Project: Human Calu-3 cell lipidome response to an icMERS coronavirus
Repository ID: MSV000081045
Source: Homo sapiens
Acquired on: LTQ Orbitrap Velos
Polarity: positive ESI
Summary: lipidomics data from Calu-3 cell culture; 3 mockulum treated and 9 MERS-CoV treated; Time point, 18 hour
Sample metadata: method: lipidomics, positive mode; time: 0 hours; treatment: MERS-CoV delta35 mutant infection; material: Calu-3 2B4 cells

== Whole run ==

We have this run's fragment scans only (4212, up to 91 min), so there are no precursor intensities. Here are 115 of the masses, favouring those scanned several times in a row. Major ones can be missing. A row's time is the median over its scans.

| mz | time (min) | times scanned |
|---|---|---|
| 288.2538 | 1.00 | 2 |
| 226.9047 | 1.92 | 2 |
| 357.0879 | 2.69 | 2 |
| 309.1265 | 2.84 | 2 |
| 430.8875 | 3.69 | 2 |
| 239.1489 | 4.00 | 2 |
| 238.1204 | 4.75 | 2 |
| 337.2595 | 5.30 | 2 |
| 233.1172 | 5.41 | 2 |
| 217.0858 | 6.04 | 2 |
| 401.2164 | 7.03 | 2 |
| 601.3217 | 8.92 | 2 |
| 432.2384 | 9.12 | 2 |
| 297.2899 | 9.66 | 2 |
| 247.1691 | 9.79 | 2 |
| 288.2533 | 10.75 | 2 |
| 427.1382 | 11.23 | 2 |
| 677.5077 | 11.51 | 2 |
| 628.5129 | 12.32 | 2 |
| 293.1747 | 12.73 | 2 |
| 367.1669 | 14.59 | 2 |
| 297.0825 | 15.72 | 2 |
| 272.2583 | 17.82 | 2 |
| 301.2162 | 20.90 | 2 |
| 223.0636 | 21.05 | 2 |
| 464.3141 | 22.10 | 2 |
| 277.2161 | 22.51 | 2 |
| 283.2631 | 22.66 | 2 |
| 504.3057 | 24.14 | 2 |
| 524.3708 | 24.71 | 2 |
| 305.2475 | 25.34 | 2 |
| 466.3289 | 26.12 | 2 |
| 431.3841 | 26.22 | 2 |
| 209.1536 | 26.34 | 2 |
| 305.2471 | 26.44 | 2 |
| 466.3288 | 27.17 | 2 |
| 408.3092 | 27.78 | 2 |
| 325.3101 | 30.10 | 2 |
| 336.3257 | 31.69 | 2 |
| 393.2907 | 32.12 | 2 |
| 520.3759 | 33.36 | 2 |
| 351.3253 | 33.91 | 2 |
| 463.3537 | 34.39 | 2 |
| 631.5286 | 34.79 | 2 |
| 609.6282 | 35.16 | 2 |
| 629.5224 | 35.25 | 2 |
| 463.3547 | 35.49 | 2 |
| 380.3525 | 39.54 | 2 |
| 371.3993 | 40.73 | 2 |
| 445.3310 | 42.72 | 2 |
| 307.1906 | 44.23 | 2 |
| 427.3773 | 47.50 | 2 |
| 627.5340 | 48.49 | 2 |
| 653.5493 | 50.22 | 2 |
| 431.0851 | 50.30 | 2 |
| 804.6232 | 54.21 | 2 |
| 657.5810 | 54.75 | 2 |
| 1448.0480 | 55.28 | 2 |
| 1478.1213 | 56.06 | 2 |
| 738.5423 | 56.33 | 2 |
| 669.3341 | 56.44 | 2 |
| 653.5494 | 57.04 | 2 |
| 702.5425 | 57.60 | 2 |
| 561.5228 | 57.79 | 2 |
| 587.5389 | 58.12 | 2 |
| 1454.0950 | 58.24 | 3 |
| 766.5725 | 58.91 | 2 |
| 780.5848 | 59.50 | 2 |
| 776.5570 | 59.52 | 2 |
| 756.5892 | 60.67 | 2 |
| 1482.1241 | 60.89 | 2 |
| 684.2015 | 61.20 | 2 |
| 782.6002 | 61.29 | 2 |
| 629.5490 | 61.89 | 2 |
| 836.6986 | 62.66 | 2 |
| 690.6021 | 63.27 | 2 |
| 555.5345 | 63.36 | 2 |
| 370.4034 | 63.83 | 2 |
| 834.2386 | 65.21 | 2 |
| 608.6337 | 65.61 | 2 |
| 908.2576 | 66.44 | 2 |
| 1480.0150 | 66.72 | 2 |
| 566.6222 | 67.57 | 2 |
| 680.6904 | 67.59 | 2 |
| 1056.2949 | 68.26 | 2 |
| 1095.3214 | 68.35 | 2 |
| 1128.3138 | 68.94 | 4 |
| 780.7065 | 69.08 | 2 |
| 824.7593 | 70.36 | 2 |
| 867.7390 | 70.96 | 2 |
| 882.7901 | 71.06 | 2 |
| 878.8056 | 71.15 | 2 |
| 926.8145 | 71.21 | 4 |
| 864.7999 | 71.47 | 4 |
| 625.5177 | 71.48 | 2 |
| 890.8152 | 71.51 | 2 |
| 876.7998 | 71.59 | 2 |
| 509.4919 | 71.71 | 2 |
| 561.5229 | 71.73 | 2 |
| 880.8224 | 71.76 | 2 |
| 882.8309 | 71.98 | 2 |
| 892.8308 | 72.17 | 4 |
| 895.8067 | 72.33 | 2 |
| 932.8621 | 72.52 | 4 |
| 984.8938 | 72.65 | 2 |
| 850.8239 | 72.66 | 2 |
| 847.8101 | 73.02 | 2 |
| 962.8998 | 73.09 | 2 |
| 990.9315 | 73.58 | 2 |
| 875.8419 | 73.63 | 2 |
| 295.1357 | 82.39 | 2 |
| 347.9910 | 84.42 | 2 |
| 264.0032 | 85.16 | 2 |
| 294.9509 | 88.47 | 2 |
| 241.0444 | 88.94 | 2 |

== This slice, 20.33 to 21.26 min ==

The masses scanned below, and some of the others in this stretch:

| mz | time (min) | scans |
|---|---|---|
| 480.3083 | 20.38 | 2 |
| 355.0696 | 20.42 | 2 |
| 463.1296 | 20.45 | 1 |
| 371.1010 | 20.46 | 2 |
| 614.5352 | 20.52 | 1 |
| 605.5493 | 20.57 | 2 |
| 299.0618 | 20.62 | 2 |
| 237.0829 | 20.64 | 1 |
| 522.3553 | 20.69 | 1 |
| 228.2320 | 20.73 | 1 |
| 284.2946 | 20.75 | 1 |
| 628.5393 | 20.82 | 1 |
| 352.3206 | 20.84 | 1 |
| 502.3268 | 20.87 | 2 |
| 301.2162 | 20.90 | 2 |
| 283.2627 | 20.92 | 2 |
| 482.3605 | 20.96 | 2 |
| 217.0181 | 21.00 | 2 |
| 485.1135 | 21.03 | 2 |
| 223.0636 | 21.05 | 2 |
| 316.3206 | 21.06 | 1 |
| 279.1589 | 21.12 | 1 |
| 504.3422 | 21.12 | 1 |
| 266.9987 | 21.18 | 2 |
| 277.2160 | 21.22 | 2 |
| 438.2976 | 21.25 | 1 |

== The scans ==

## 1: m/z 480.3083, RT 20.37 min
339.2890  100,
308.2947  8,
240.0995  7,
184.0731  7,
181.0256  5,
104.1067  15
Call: The ion is C23H47NO7P+. (p = 1.00). Class: Glycerophospholipids.
Peak assignments: 104.1067: C5H14NO+; 181.0256: C5H10O5P+; 184.0731: C5H15NO4P+; 240.0995: C8H19NO5P+; 308.2947: C20H38NO+ (loss of C3H9O6P); 339.2890: C21H39O3+ (loss of C2H8NO4P)

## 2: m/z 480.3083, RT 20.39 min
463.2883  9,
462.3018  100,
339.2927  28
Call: The ion is C23H47NO7P+. A better scan would help confirm this.

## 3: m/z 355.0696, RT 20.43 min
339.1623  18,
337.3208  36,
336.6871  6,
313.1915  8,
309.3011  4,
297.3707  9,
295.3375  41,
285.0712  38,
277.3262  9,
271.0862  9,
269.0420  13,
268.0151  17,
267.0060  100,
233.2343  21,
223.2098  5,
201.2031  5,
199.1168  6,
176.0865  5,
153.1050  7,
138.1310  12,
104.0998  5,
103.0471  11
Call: Reads as siloxane background ion. A better scan would help confirm this. (p = 0.93)

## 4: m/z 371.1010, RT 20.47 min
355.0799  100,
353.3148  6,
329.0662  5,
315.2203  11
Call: Reads as siloxane background ion. A better scan would help confirm this. (p = 0.93)

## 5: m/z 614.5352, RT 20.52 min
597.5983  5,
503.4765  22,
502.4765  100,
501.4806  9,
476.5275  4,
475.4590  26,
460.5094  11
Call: Reads as inorganic or metal-containing ion. A better scan would help confirm this. (p = 0.78)

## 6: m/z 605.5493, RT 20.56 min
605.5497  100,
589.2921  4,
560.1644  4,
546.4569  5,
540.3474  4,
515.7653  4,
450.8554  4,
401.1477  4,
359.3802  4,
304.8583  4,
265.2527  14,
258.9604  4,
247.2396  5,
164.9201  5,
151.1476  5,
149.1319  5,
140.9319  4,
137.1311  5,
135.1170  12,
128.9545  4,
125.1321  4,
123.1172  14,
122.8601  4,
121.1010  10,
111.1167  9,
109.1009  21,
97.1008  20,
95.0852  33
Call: Likely formula C39H74O5 ([M+H-H2O]+, ion C39H73O4+). (p = 0.96).
Peak assignments: 95.0852: C7H11+; 97.1008: C7H13+; 109.1009: C8H13+; 111.1167: C8H15+; 121.1010: C9H13+; 123.1172: C9H15+; 125.1321: C9H17+; 135.1170: C10H15+; 149.1319: C11H17+; 151.1476: C11H19+; 265.2527: C18H33O+; 605.5497: precursor

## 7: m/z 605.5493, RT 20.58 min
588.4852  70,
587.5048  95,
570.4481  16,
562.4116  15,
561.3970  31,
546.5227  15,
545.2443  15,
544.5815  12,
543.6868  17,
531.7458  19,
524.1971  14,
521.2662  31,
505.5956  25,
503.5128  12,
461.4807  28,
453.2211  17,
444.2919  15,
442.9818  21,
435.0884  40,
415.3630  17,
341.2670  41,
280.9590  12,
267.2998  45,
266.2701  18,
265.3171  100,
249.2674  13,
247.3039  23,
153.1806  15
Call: The ion is C39H73O4+. A better scan would help confirm this.

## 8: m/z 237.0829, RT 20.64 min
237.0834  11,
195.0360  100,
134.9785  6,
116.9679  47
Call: Reads as inorganic or metal-containing ion. (p = 0.93)

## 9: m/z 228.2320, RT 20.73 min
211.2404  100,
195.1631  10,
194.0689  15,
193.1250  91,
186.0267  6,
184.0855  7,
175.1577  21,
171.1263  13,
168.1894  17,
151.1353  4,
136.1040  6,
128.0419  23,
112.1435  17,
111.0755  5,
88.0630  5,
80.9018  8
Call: Tentative composition C14H30NO+. Much of the strong signal is not assigned to this ion.

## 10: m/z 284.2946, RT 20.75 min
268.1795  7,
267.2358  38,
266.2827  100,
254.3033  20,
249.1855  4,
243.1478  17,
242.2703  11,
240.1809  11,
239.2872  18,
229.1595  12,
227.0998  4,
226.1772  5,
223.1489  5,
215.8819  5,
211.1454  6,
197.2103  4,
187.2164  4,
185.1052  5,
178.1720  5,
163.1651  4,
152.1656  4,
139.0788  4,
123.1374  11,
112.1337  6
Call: The ion is C18H38NO+.

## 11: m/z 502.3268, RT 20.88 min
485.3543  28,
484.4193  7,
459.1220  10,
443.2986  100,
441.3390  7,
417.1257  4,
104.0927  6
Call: The ion is C24H50NNaO6P+. A better scan would help confirm this. Much of the strong signal is not assigned to this ion.

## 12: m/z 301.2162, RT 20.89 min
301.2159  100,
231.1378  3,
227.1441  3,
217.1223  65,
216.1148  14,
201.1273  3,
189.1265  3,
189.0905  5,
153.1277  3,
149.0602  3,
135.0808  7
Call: The ion is C20H29O2+. (p = 1.00).
Peak assignments: 135.0808: C9H11O+ (loss of C11H18O); 149.0602: C9H9O2+ (loss of C11H20); 153.1277: C10H17O+ (loss of C10H12O); 189.0905: C12H13O2+ (loss of C8H16); 189.1265: C13H17O+ (loss of C7H12O); 201.1273: C14H17O+ (loss of C6H12O); 216.1148: C14H16O2+•; 217.1223: C14H17O2+ (loss of C6H12); 231.1378: C15H19O2+ (loss of C5H10); 301.2159: precursor

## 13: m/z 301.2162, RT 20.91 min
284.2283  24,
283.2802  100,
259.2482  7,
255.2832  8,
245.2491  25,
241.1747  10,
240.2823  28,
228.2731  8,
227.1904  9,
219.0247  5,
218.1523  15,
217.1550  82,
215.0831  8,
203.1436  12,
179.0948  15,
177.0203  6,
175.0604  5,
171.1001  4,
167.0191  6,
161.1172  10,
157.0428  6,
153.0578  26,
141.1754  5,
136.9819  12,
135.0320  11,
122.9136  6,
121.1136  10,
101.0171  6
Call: The ion is C20H29O2+. A better scan would help confirm this. Much of the strong signal is not assigned to this ion.

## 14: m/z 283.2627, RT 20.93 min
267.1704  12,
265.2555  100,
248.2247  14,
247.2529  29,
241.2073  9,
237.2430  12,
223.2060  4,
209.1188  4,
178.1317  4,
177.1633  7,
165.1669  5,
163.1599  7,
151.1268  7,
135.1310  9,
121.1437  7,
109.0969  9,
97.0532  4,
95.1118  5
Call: Tentative composition C18H35O2+.

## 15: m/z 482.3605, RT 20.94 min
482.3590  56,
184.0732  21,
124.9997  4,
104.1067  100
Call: Lipid LPC O-16:0 (C24H52NO6P, [M+H]+), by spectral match. The isomer PC O-16:0 fits about as well.
Peak assignments: 104.1067: C5H14NO+; 124.9997: C2H6O4P+; 184.0732: C5H15NO4P+; 482.3590: precursor

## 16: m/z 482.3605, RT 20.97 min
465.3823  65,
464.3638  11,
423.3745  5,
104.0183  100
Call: The ion is C24H53NO6P+. A better scan would help confirm this. Much of the strong signal is not assigned to this ion.

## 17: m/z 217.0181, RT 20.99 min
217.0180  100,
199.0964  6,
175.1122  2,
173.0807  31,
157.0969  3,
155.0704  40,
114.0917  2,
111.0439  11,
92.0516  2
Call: Small ions: 111.0439 C6H7O2+. Formula: undetermined. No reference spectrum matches.

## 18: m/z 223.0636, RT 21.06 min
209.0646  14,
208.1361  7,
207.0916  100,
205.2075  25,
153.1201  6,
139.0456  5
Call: Reads as siloxane background ion. A better scan would help confirm this. (p = 0.93)

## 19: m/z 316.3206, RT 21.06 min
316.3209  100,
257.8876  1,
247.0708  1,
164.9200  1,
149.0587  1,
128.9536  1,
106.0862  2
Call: Tentative composition C19H42NO2+.

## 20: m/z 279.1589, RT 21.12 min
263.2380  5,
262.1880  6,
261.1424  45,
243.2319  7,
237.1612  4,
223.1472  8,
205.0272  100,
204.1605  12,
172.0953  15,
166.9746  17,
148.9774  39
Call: The ion is C16H23O4+. A better scan would help confirm this. Much of the strong signal is not assigned to this ion.

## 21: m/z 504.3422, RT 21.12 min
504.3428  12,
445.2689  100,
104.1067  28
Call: A weak lead: LPC O-16:0, C24H52NO6P, [M+Na]+. (p = 0.63).
Peak assignments: 104.1067: C5H14NO+; 445.2689: C21H43NaO6P+ (loss of C3H9N); 504.3428: precursor

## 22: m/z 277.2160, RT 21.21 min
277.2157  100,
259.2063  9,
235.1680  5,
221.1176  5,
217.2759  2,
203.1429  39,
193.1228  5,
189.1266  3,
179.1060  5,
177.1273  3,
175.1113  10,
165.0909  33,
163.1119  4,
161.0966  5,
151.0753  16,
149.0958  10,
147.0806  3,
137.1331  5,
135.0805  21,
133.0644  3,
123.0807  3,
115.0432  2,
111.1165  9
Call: The ion is C18H29O2+. (p = 1.00).
Peak assignments: 111.1165: C8H15+ (loss of C10H14O2); 123.0807: C8H11O+ (loss of C10H18O); 133.0644: C9H9O+ (loss of C9H20O); 135.0805: C9H11O+ (loss of C9H18O); 137.1331: C10H17+ (loss of C8H12O2); 147.0806: C10H11O+ (loss of C8H18O); 149.0958: C10H13O+ (loss of C8H16O); 151.0753: C9H11O2+ (loss of C9H18); 161.0966: C11H13O+ (loss of C7H16O); 163.1119: C11H15O+ (loss of C7H14O); 165.0909: C10H13O2+ (loss of C8H16); 175.1113: C12H15O+ (loss of C6H14O); 177.1273: C12H17O+ (loss of C6H12O); 179.1060: C11H15O2+ (loss of C7H14); 189.1266: C13H17O+ (loss of C5H12O); 193.1228: C12H17O2+ (loss of C6H12); 203.1429: C14H19O+ (loss of C4H10O); 235.1680: C15H23O2+ (loss of C3H6); 259.2063: C18H27O+ (loss of H2O); 277.2157: precursor

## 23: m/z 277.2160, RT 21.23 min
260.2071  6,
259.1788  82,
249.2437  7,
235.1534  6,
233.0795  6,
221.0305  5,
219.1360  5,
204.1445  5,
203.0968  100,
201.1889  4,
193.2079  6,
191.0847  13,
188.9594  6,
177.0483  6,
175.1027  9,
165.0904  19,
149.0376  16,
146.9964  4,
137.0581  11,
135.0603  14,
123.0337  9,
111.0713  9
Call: The ion is C18H29O2+. A better scan would help confirm this. Much of the strong signal is not assigned to this ion.

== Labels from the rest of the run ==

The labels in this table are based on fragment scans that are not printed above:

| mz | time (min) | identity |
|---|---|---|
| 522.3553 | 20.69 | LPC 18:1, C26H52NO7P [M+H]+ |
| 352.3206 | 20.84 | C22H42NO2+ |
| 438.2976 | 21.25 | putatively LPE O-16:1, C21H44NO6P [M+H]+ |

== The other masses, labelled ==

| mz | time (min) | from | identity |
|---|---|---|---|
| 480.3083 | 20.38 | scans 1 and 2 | C23H47NO7P+ |
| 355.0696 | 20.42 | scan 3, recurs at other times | probably a siloxane background ion (perhaps background, or a peak's tail) |
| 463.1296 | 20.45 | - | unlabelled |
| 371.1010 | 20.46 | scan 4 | probably a siloxane background ion |
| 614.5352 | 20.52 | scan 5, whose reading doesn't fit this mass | unlabelled |
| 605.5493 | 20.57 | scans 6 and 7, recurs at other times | probably C39H74O5 [M+H-H2O]+ (perhaps background, or a peak's tail) |
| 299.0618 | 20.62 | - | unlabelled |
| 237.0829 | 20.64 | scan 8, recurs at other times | probably an inorganic or metal-containing ion (perhaps background, or a peak's tail) |
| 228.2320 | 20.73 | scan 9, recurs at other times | tentatively C14H30NO+ (the spectrum may be mixed) (perhaps background, or a peak's tail) |
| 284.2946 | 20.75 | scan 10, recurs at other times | probably C18H38NO+ (perhaps background, or a peak's tail) |
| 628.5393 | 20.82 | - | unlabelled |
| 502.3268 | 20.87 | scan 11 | probably C24H50NNaO6P+ (the spectrum may be mixed) |
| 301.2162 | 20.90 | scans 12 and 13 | C20H29O2+ |
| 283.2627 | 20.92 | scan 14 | tentatively C18H35O2+ |
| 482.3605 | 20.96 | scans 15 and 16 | putatively LPC O-16:0 or an isomer, C24H52NO6P [M+H]+ |
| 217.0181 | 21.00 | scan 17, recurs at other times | unlabelled (perhaps background, or a peak's tail) |
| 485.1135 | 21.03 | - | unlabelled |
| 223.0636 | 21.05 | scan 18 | probably a siloxane background ion |
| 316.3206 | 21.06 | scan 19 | tentatively C19H42NO2+ |
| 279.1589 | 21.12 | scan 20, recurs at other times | probably C16H23O4+ (the spectrum may be mixed) (perhaps background, or a peak's tail) |
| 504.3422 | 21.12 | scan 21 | tentatively LPC O-16:0, C24H52NO6P [M+Na]+ |
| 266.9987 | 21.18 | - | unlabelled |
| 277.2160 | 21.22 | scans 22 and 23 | C18H29O2+ |